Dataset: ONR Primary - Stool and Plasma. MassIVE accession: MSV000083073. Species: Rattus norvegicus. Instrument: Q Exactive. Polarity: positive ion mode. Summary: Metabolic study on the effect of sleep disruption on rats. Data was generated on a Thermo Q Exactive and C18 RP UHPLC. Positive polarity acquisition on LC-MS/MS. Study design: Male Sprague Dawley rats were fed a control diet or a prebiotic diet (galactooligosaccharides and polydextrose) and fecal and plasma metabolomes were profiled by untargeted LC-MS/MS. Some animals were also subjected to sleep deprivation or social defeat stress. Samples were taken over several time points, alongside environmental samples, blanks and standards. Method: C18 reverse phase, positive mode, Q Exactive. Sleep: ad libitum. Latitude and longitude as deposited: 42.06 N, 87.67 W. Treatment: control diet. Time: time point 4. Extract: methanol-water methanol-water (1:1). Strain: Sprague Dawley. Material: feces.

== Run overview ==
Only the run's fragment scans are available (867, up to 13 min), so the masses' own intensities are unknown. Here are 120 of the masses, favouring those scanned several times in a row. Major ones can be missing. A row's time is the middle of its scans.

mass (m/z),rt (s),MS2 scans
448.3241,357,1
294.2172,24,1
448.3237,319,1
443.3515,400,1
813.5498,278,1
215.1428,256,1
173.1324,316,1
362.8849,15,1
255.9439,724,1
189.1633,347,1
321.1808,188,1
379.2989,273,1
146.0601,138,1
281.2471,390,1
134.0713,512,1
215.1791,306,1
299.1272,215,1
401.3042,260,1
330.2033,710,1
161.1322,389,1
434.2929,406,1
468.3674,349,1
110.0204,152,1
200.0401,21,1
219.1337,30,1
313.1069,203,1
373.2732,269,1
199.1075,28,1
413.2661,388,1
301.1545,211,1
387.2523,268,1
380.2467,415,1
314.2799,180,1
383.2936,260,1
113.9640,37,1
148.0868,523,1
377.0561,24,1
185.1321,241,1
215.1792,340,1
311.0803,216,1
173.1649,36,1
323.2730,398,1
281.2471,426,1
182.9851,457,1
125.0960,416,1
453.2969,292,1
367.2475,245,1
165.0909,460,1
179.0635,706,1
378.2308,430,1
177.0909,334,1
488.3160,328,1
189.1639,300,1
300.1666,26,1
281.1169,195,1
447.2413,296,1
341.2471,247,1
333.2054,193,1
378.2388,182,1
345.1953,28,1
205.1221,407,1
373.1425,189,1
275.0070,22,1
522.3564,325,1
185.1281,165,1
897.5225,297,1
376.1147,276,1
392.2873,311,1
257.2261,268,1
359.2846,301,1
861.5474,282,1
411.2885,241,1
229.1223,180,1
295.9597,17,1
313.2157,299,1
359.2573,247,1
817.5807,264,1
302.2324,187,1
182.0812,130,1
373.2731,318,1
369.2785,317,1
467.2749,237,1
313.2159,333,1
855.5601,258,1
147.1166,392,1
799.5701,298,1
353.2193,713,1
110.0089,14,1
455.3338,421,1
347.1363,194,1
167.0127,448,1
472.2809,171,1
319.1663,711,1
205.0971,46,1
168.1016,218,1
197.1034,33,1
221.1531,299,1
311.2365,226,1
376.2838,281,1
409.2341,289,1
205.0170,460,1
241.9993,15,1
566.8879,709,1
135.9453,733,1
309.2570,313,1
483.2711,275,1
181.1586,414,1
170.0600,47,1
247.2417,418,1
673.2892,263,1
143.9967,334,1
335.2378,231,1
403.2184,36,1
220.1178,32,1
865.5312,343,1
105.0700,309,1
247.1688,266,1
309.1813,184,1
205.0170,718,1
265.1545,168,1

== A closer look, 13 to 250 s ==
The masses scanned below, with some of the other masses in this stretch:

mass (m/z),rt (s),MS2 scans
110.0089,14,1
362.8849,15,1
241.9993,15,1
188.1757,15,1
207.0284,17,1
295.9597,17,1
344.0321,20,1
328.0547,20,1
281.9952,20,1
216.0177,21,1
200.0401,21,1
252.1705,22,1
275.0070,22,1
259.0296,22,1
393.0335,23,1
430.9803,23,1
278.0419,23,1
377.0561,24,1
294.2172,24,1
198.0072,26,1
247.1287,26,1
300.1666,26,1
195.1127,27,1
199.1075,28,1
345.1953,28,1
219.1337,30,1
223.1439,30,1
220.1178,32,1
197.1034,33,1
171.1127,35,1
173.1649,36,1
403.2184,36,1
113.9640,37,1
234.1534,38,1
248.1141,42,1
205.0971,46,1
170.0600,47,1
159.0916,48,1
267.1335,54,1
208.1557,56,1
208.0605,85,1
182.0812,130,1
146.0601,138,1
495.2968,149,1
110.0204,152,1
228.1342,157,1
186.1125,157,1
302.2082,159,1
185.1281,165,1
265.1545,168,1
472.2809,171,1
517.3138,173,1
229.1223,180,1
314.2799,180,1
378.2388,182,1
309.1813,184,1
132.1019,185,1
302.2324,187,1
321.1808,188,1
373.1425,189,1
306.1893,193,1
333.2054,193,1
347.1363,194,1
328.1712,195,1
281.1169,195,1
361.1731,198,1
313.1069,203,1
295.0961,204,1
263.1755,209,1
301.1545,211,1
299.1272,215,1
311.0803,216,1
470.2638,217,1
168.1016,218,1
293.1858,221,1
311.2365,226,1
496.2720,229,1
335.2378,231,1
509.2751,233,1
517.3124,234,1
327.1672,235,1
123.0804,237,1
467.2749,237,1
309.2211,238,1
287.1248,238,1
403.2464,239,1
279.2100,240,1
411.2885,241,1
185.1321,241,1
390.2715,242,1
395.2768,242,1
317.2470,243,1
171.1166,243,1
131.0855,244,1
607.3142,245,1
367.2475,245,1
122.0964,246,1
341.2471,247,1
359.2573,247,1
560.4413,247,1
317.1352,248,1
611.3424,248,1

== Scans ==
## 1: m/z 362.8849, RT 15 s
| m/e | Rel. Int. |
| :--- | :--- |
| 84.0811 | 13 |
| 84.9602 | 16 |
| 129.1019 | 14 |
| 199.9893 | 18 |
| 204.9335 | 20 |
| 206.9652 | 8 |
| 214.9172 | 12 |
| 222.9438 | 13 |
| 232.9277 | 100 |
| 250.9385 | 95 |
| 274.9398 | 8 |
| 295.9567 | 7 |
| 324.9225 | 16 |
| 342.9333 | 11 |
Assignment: Reads as inorganic or metal-containing ion.

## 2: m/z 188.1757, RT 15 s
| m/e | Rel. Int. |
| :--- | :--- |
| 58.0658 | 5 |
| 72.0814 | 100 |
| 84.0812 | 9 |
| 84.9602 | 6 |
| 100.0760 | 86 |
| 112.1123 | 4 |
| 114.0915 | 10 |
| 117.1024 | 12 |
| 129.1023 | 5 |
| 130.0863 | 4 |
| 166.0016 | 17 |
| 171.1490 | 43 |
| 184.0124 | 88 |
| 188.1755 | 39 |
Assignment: [M+H]+ of C9H21N3O; best candidate, uncertain: N1-Acetylspermidine, CC(=O)NCCCNCCCCN.
Assigned peaks:
  58.0658 = C3H8N+
  72.0814 = C4H10N+
  84.0812 = C5H10N+
  100.0760 = C5H10NO+ (loss of C4H12N2)
  114.0915 = C6H12NO+ (loss of C3H10N2)
  117.1024 = C5H13N2O+ (loss of C4H9N)
  129.1023 = C6H13N2O+ (loss of C3H9N)
  171.1490 = C9H19N2O+ (loss of NH3)
  188.1755 = C9H22N3O+ precursor
Structure candidates for C9H21N3O [M+H]+, most likely first:
  0.64 N1-Acetylspermidine, CC(=O)NCCCNCCCCN
  0.05 N8-Acetylspermidine, CC(=O)NCCCCNCCCN
  0.31 none of these

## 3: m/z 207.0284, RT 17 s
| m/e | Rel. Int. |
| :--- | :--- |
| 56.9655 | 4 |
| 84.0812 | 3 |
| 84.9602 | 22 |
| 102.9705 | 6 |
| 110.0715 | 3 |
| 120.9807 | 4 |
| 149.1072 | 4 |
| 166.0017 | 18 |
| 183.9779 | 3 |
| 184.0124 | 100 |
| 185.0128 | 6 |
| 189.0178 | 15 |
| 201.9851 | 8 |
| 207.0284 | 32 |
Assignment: Reads as metal adduct ion.

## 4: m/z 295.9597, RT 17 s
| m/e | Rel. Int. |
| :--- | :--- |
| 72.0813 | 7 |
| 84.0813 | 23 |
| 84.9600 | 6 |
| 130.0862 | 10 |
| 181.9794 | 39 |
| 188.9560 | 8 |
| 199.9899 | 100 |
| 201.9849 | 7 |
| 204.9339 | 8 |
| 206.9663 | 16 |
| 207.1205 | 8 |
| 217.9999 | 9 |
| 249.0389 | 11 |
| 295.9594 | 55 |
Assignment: Tentative composition C5H8NNaO8PS+. Much of the strong signal is not assigned to this ion.

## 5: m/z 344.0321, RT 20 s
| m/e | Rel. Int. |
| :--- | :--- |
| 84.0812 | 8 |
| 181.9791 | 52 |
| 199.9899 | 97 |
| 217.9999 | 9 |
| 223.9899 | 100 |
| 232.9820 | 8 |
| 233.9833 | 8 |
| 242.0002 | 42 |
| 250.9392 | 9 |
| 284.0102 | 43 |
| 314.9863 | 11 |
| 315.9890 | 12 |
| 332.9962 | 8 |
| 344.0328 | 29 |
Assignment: Neutral losses: C6H10O5 to 181.9791. By mass alone: 84.0812 C5H10N+.

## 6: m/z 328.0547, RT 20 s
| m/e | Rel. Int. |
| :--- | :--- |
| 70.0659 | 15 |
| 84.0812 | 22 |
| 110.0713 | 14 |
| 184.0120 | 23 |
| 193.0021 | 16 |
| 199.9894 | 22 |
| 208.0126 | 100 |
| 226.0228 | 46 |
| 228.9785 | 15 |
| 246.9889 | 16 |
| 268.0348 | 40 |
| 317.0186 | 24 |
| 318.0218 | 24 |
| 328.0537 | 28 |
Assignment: Neutral losses: C2H4O2 to 268.0348. By mass alone: 110.0713 C5H8N3+, 84.0812 C5H10N+.

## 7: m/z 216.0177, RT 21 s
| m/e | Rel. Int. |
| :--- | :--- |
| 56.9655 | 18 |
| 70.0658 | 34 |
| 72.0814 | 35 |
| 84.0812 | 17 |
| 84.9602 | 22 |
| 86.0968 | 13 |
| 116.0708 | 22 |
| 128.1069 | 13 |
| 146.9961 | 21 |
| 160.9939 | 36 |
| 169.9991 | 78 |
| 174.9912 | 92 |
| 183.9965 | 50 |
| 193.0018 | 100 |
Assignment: Not annotated.

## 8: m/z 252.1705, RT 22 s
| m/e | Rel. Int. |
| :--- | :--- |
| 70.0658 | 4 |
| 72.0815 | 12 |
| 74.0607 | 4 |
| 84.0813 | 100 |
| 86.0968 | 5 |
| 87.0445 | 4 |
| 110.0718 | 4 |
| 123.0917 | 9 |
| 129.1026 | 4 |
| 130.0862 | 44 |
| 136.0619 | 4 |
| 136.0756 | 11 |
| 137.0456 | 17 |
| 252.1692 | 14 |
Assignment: Candidate ion formulas, none certain: C13H22N3O2+, score 0.51. Assuming C13H22N3O2+: assigned product ions: 136.0756 C8H10NO+, 130.0862 C6H12NO2+, 129.1026 C6H13N2O+, 123.0917 C7H11N2+, 110.0718 C5H8N3+, 87.0445 C4H7O2+, 86.0968 C5H12N+, 84.0813 C5H10N+, 74.0607 C3H8NO+, 72.0815 C4H10N+.

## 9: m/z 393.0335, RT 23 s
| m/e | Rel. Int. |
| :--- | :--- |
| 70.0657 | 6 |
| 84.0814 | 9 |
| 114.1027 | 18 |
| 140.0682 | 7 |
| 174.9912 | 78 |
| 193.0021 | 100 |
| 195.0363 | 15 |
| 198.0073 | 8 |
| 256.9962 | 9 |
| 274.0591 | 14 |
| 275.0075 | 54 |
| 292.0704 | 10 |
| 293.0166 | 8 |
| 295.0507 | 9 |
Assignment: By mass alone: 114.1027 C5H12N3+, 84.0814 C5H10N+, 70.0657 C4H8N+.

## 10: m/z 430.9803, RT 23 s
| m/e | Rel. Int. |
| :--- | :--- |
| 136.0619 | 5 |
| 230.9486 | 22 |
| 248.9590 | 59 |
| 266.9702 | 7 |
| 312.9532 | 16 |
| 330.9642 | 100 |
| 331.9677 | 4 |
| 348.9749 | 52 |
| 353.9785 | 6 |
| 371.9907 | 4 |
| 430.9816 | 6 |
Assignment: Reads as inorganic or metal-containing ion.

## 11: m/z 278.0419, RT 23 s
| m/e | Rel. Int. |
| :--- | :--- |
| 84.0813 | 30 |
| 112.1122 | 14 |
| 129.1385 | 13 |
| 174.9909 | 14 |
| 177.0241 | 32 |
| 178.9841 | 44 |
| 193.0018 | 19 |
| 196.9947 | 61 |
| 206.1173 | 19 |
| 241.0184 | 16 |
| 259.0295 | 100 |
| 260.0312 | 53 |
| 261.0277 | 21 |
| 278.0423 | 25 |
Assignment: Tentative composition C11H13KNO5+. This ion alone may not settle the call. Much of the strong signal is not assigned to this ion.

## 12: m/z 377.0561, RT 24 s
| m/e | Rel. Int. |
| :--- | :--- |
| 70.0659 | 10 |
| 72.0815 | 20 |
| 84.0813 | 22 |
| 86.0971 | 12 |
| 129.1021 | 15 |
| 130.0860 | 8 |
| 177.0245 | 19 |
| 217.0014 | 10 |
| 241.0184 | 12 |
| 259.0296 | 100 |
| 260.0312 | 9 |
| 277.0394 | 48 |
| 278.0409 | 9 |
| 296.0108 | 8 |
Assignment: By mass alone: 129.1021 C6H13N2O+, 86.0971 C5H12N+, 84.0813 C5H10N+, 72.0815 C4H10N+.

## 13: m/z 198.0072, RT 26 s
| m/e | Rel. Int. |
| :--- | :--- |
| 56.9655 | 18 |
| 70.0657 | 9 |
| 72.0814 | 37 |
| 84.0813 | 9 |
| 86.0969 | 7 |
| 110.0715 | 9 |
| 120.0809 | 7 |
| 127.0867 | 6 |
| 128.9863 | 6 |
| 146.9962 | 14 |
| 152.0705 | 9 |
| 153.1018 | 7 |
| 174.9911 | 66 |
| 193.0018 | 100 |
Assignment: Reads as metal adduct ion.

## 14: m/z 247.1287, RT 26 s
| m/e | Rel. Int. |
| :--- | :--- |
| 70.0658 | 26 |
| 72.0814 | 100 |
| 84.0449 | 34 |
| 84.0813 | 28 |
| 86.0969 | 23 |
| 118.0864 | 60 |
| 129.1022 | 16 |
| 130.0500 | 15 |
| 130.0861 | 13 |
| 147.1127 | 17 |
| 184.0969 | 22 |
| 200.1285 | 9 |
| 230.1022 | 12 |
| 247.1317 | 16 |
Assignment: [M+H]+ of C10H18N2O5; best candidate, uncertain: gamma-glutamylvaline, CC(C)C(NC(=O)CCC(N)C(=O)O)C(=O)O.
Assigned peaks:
  70.0658 = C4H8N+
  72.0814 = C4H10N+
  84.0449 = C4H6NO+
  84.0813 = C5H10N+
  86.0969 = C5H12N+
  118.0864 = C5H12NO2+
  129.1022 = C6H13N2O+
  130.0500 = C5H8NO3+
  130.0861 = C6H12NO2+
  147.1127 = C6H15N2O2+
  184.0969 = C9H14NO3+ (loss of CH5NO2)
  230.1022 = C10H16NO5+ (loss of NH3)
  247.1317 = C10H19N2O5+ precursor
Structure candidates for C10H18N2O5 [M+H]+, most likely first:
  0.64 gamma-glutamylvaline, CC(C)C(NC(=O)CCC(N)C(=O)O)C(=O)O
  0.04 2-amino-5-[[(1S)-1-carboxybutyl]amino]-5-oxopentanoic acid, CCCC(NC(=O)CCC(N)C(=O)O)C(=O)O
  0.32 none of these

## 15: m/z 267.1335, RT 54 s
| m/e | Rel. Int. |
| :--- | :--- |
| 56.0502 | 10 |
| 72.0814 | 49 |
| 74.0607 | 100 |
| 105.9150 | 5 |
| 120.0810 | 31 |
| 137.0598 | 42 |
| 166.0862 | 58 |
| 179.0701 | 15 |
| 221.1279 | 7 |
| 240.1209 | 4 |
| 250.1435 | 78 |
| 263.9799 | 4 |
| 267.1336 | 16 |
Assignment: Likely H-Thr-Phe-OH, CC(O)C(N)C(=O)NC(Cc1ccccc1)C(=O)O or a close isomer (C13H18N2O4, [M+H]+).
Assigned peaks:
  56.0502 = C3H6N+
  72.0814 = C4H10N+
  74.0607 = C3H8NO+
  120.0810 = C8H10N+
  137.0598 = C8H9O2+
  166.0862 = C9H12NO2+
  179.0701 = C10H11O3+ (loss of C3H8N2O)
  221.1279 = C12H17N2O2+ (loss of CH2O2)
  267.1336 = C13H19N2O4+ precursor

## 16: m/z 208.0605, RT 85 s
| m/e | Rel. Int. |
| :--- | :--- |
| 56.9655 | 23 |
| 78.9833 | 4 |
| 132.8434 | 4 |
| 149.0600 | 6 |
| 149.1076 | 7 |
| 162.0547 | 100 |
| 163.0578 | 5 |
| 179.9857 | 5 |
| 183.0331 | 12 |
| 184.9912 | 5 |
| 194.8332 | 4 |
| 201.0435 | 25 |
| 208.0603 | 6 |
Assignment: Likely formula C10H9NO4 ([M+H]+, ion C10H10NO4+).
Assigned peaks:
  149.0600 = C9H9O2+ (loss of CHNO2)
  162.0547 = C9H8NO2+ (loss of CH2O2)
  208.0603 = C10H10NO4+ precursor
Structure candidates for C10H9NO4 [M+H]+, most likely first:
  0.07 JS-1, O=C(O)C1Cc2cc(O)c(O)cc2C=N1
  0.06 O=C1NC(C(=O)O)Cc2ccc(O)cc21
  0.03 2-(5,6-dihydroxy-1H-indol-3-yl)acetic acid, O=C(O)Cc1c[nH]c2cc(O)c(O)cc12
  0.84 none of these

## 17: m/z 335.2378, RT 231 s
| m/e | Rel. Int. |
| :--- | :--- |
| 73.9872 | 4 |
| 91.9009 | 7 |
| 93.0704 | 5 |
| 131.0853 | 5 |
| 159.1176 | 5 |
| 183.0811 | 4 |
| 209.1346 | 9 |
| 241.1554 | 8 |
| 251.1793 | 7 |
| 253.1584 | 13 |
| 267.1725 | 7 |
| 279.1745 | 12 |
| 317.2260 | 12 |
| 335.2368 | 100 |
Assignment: Tentative composition C24H31O+. A better scan would help confirm this.
Assigned peaks:
  93.0704 = C7H9+
  131.0853 = C10H11+
  159.1176 = C12H15+
  183.0811 = C13H11O+
  251.1793 = C19H23+ (loss of C5H8O)
  253.1584 = C18H21O+ (loss of C6H10)
  279.1745 = C20H23O+ (loss of C4H8)
  317.2260 = C24H29+ (loss of H2O)
  335.2368 = C24H31O+ precursor

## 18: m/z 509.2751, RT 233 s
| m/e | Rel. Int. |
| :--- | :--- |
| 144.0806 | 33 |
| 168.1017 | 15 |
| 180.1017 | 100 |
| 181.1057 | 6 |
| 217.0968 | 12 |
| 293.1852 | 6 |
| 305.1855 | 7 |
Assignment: By mass alone: 144.0806 C10H10N+. Candidate ion formulas, none certain: C28H37N4O5+, score 0.22.

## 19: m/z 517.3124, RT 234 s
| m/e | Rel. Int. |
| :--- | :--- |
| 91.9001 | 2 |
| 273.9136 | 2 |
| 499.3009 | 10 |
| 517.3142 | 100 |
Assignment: Tentative composition C28H46NaO7+. A better scan would help confirm this.

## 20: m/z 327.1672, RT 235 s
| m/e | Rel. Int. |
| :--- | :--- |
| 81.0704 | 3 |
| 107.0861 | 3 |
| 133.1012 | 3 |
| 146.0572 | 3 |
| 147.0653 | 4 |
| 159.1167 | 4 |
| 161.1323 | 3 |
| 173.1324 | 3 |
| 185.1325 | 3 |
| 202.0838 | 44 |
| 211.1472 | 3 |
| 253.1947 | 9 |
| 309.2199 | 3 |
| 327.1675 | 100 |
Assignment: Tentative composition C17H24N2NaO3+. A better scan would help confirm this.
Assigned peaks:
  81.0704 = C6H9+
  107.0861 = C8H11+
  133.1012 = C10H13+
  146.0572 = C7H9NNaO+
  159.1167 = C12H15+
  161.1323 = C12H17+
  173.1324 = C13H17+
  185.1325 = C14H17+
  202.0838 = C10H13NNaO2+
  327.1675 = C17H24N2NaO3+ precursor

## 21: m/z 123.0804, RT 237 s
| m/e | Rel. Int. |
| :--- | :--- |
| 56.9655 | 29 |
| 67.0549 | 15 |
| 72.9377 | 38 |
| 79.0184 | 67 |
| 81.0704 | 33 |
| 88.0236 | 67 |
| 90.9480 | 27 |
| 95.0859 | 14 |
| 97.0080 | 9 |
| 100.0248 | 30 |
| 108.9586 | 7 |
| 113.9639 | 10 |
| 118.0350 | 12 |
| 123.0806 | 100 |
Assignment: Likely formula C8H10O ([M+H]+, ion C8H11O+).

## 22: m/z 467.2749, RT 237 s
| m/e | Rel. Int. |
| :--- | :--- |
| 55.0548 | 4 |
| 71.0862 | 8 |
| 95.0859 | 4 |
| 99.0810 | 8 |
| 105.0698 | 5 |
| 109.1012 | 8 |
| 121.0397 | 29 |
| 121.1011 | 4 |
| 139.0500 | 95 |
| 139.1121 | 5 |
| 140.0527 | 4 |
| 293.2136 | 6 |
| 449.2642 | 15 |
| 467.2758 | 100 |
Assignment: Tentative composition C24H39N2O7+. A better scan would help confirm this.
Assigned peaks:
  55.0548 = C4H7+
  71.0862 = C5H11+
  95.0859 = C7H11+
  99.0810 = C6H11O+
  105.0698 = C8H9+
  109.1012 = C8H13+
  121.0397 = C6H5N2O+
  121.1011 = C9H13+
  139.0500 = C6H7N2O2+
  139.1121 = C9H15O+
  449.2642 = C24H37N2O6+ (loss of H2O)
  467.2758 = C24H39N2O7+ precursor

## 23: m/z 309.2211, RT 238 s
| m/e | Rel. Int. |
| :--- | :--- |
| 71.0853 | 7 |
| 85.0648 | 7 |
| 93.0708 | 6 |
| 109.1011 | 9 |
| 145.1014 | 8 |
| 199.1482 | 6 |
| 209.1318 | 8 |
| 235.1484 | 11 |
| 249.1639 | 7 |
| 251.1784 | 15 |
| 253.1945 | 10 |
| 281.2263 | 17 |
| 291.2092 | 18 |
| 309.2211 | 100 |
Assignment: Tentative composition C22H29O+. A better scan would help confirm this.
Assigned peaks:
  71.0853 = C5H11+
  85.0648 = C5H9O+
  93.0708 = C7H9+
  109.1011 = C8H13+
  145.1014 = C11H13+
  199.1482 = C15H19+
  209.1318 = C16H17+
  235.1484 = C18H19+ (loss of C4H10O)
  249.1639 = C19H21+ (loss of C3H8O)
  253.1945 = C19H25+ (loss of C3H4O)
  281.2263 = C21H29+ (loss of CO)
  309.2211 = C22H29O+ precursor

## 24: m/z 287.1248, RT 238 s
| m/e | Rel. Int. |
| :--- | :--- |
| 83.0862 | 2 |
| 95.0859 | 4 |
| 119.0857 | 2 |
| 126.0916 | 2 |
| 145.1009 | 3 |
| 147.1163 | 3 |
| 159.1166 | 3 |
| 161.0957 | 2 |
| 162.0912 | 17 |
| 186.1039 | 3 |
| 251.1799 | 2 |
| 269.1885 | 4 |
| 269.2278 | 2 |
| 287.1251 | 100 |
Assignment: Likely formula C15H20O4 ([M+Na]+, ion C15H20NaO4+).

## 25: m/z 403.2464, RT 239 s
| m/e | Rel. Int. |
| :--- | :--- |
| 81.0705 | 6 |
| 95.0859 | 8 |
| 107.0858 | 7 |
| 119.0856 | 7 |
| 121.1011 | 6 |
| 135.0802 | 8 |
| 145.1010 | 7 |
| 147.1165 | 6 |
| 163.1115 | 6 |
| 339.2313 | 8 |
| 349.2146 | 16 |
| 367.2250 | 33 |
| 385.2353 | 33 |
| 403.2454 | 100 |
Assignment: Neutral losses: 2 H2O to 367.2250, 3 H2O to 349.2146, CH2O2 + H2O to 339.2313. By mass alone: 147.1165 C11H15+, 145.1010 C11H13+, 135.0802 C9H11O+, 121.1011 C9H13+, 119.0856 C9H11+, 107.0858 C8H11+, 95.0859 C7H11+, 81.0705 C6H9+.

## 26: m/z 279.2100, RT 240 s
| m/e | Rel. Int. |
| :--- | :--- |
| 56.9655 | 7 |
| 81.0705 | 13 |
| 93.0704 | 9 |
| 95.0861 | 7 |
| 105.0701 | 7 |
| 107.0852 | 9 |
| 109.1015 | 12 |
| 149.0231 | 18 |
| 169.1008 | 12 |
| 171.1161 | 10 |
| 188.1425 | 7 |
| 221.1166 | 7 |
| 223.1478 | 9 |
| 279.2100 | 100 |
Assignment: Tentative composition C21H27+. A better scan would help confirm this.
Assigned peaks:
  81.0705 = C6H9+
  93.0704 = C7H9+
  95.0861 = C7H11+
  105.0701 = C8H9+
  107.0852 = C8H11+
  109.1015 = C8H13+
  169.1008 = C13H13+
  171.1161 = C13H15+
  223.1478 = C17H19+ (loss of C4H8)
  279.2100 = C21H27+ precursor

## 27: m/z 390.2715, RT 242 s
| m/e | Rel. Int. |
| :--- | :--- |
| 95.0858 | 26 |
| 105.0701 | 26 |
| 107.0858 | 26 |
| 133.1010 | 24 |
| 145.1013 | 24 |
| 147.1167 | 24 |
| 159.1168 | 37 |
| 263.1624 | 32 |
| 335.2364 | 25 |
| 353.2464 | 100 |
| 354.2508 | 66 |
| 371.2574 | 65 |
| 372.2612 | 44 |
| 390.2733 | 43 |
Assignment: Ion formula C24H37O4+; adduct and structure open. The selected precursor is its M+1 isotope peak.

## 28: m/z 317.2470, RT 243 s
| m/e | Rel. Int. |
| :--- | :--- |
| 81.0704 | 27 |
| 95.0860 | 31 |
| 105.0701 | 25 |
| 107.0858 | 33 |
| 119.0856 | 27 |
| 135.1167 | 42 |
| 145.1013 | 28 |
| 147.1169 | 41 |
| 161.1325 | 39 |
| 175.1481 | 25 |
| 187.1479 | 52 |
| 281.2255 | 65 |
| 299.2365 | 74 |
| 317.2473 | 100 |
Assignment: Likely formula C21H32O2 ([M+H]+, ion C21H33O2+).
Assigned peaks:
  81.0704 = C6H9+
  95.0860 = C7H11+
  105.0701 = C8H9+
  107.0858 = C8H11+
  119.0856 = C9H11+
  135.1167 = C10H15+
  145.1013 = C11H13+
  147.1169 = C11H15+
  161.1325 = C12H17+
  175.1481 = C13H19+
  187.1479 = C14H19+
  299.2365 = C21H31O+ (loss of H2O)
  317.2473 = C21H33O2+ precursor
Structure candidates, most likely first:
  0.23 CC(=O)C1=CCC2C3CCC4CC(O)CCC4(C)C3CCC12C as [M+H]+
  0.05 CC(=O)C1(O)CCC2C3CCC4CC(O)CCC4(C)C3CCC21C as [M+H-H2O]+
  0.03 3alpha,12alpha-Dihydroxy-5beta-pregnan-20-one, CC(=O)C1CCC2C3CCC4CC(O)CCC4(C)C3CC(O)C12C as [M+H-H2O]+
  0.69 none of these

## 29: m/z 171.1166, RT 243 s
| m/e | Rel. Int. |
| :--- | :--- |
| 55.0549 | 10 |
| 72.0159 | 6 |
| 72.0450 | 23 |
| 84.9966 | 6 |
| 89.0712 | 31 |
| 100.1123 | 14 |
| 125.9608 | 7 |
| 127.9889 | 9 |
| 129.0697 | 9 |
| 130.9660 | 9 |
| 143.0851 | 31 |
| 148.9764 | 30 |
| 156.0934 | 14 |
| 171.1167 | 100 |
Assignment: Ion formula C13H15+; adduct and structure open. A better scan would help confirm this.

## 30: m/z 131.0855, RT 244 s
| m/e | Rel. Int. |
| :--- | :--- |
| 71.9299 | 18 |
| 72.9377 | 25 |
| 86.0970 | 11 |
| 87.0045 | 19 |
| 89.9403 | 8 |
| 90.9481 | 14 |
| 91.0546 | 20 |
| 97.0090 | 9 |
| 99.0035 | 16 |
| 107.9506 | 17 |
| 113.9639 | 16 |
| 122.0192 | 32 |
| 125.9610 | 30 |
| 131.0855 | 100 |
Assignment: By mass alone: 91.0546 C7H7+.

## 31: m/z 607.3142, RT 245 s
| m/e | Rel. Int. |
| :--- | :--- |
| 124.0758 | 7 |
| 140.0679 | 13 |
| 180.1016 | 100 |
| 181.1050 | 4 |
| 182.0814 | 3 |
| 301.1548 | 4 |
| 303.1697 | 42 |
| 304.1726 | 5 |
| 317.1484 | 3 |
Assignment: Tentative composition C33H43N4O7+.
Assigned peaks:
  124.0758 = C7H10NO+
  180.1016 = C10H14NO2+
  301.1548 = C17H21N2O3+
  303.1697 = C17H23N2O3+

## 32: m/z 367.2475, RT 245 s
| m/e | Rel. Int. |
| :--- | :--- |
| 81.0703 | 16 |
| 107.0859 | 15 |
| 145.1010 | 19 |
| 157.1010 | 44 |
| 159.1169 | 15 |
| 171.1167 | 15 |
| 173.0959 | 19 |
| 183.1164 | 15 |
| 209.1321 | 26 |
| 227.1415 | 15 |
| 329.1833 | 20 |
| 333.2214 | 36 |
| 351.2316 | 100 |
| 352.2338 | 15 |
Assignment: Likely formula C21H34O5 ([M+H]+, ion C21H35O5+).
Assigned peaks:
  81.0703 = C6H9+
  107.0859 = C8H11+
  145.1010 = C11H13+
  157.1010 = C12H13+
  159.1169 = C12H15+
  171.1167 = C13H15+
  173.0959 = C12H13O+
  183.1164 = C14H15+

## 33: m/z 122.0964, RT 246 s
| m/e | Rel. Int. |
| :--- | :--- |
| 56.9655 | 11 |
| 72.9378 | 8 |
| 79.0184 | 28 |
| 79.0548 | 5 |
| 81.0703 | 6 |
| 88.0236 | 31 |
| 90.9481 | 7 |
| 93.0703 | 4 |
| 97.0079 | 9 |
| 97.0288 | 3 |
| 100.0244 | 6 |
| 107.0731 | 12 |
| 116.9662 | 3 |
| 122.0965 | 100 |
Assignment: Likely formula C8H11N ([M+H]+, ion C8H12N+).

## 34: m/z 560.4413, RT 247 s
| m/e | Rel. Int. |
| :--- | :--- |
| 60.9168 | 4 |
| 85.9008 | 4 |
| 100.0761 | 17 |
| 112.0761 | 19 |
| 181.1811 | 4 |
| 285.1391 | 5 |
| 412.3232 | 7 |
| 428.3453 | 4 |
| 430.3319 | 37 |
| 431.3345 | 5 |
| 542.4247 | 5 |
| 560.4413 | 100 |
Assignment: Likely formula C33H57N3O4 ([M+H]+, ion C33H58N3O4+).
Assigned peaks:
  100.0761 = C5H10NO+
  112.0761 = C6H10NO+
  428.3453 = C32H44+•
  430.3319 = C27H44NO3+
  560.4413 = C33H58N3O4+ precursor
Structure candidates for C33H57N3O4 [M+H]+, most likely first:
  0.17 CC(=O)NCCCCNCCCNC(=O)CC=C(C)C1CCC2C3C(O)CC4CC(O)CCC4(C)C3CCC12C (in silico)
  0.83 none of these

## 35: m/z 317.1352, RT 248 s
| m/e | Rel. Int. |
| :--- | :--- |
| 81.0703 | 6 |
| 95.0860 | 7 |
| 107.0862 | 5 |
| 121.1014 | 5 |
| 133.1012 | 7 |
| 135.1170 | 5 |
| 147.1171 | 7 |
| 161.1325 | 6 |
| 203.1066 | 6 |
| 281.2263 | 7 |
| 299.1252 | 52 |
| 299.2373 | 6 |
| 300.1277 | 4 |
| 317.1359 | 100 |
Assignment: Likely formula C16H22O5 ([M+Na]+, ion C16H22NaO5+).
Assigned peaks:
  81.0703 = C6H9+
  95.0860 = C7H11+
  107.0862 = C8H11+
  121.1014 = C9H13+
  133.1012 = C10H13+
  135.1170 = C10H15+
  147.1171 = C11H15+
  161.1325 = C12H17+
  203.1066 = C13H15O2+
  299.1252 = C16H20NaO4+ (loss of H2O)
  317.1359 = C16H22NaO5+ precursor

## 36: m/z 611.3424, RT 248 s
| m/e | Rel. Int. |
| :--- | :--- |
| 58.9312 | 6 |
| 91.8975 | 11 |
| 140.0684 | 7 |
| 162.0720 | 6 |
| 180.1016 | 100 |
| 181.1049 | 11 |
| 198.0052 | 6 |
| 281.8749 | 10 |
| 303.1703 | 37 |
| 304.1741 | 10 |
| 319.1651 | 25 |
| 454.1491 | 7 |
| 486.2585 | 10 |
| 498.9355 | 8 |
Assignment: Likely formula C33H46N4O7 ([M+H]+, ion C33H47N4O7+). Class: Tetrapyrroles and derivatives.
Assigned peaks:
  180.1016 = C10H14NO2+
  303.1703 = C17H23N2O3+
  319.1651 = C17H23N2O4+
  486.2585 = C26H36N3O6+

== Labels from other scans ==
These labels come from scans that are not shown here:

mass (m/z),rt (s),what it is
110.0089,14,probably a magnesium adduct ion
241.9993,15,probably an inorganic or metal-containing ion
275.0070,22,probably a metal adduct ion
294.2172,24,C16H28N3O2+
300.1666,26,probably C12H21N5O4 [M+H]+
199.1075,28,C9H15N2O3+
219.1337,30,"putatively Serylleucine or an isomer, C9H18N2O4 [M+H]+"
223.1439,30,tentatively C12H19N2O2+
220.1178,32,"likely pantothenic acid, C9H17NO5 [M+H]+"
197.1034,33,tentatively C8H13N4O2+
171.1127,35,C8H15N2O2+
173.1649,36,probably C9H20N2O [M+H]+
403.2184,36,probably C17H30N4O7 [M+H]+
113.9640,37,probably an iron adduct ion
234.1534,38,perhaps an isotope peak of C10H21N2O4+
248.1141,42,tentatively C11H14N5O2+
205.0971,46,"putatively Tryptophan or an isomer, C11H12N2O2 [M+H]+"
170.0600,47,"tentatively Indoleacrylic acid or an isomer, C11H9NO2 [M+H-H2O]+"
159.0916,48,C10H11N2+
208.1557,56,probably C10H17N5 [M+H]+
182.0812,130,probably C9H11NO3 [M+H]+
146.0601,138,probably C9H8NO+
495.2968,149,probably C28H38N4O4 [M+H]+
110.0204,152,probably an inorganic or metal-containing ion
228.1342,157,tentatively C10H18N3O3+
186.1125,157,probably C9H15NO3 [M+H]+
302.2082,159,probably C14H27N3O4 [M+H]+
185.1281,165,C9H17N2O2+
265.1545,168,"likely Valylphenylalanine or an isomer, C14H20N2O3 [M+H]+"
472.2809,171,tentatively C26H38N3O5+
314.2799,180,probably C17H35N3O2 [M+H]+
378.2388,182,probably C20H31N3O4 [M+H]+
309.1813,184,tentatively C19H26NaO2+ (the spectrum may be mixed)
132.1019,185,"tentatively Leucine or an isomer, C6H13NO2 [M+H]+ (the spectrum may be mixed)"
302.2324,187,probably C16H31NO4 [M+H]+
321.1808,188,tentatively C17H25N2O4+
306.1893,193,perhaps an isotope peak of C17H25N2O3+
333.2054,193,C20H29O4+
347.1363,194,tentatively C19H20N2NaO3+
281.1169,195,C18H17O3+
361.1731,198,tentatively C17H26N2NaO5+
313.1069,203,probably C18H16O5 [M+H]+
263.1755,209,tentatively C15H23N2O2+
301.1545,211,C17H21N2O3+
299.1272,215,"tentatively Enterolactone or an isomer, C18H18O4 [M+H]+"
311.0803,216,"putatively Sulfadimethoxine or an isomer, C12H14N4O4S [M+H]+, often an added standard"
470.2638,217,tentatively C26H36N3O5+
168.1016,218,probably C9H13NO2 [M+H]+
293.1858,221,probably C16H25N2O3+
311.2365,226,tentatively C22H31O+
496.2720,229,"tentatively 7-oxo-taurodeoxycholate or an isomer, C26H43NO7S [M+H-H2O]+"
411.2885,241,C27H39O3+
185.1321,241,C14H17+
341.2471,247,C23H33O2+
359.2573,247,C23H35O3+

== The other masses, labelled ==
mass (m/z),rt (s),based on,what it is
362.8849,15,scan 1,probably an inorganic or metal-containing ion
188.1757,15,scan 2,"tentatively N1-Acetylspermidine, C9H21N3O [M+H]+"
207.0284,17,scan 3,probably a metal adduct ion
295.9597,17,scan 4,tentatively C5H8NNaO8PS+ (the spectrum may be mixed)
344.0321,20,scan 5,unassigned
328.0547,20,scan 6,unassigned
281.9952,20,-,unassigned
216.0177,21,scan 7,unassigned
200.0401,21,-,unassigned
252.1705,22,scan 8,unassigned
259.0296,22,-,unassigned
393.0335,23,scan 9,unassigned
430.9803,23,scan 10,probably an inorganic or metal-containing ion
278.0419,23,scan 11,tentatively C11H13KNO5+ (the spectrum may be mixed)
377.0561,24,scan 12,unassigned
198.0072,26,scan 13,probably a metal adduct ion
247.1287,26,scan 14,"tentatively gamma-glutamylvaline, C10H18N2O5 [M+H]+"
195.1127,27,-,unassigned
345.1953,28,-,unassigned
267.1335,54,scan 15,"likely H-Thr-Phe-OH or an isomer, C13H18N2O4 [M+H]+"
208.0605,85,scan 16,probably C10H9NO4 [M+H]+
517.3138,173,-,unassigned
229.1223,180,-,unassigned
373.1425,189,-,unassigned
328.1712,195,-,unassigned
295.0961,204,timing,probably [M+H-H2O]+ of the molecule that gives 313.1069 (C18H16O5)
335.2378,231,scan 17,tentatively C24H31O+
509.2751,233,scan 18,unassigned
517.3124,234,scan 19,tentatively C28H46NaO7+
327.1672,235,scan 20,tentatively C17H24N2NaO3+
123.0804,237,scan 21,probably C8H10O [M+H]+
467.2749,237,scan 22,tentatively C24H39N2O7+
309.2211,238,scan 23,tentatively C22H29O+
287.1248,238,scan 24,probably C15H20O4 [M+Na]+
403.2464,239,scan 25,unassigned
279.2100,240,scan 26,tentatively C21H27+
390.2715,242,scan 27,perhaps an isotope peak of C24H37O4+
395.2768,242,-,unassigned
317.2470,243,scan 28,probably C21H32O2 [M+H]+
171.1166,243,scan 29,probably C13H15+
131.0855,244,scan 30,unassigned
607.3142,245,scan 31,tentatively C33H43N4O7+
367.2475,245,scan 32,probably C21H34O5 [M+H]+
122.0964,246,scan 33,probably C8H11N [M+H]+
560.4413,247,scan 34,probably C33H57N3O4 [M+H]+
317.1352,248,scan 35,probably C16H22O5 [M+Na]+
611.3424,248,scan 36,probably C33H46N4O7 [M+H]+

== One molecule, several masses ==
- At 203 s, 2 masses probably come from one molecule, C18H16O5: 313.1069 [M+H]+ and 295.0961 [M+H-H2O]+.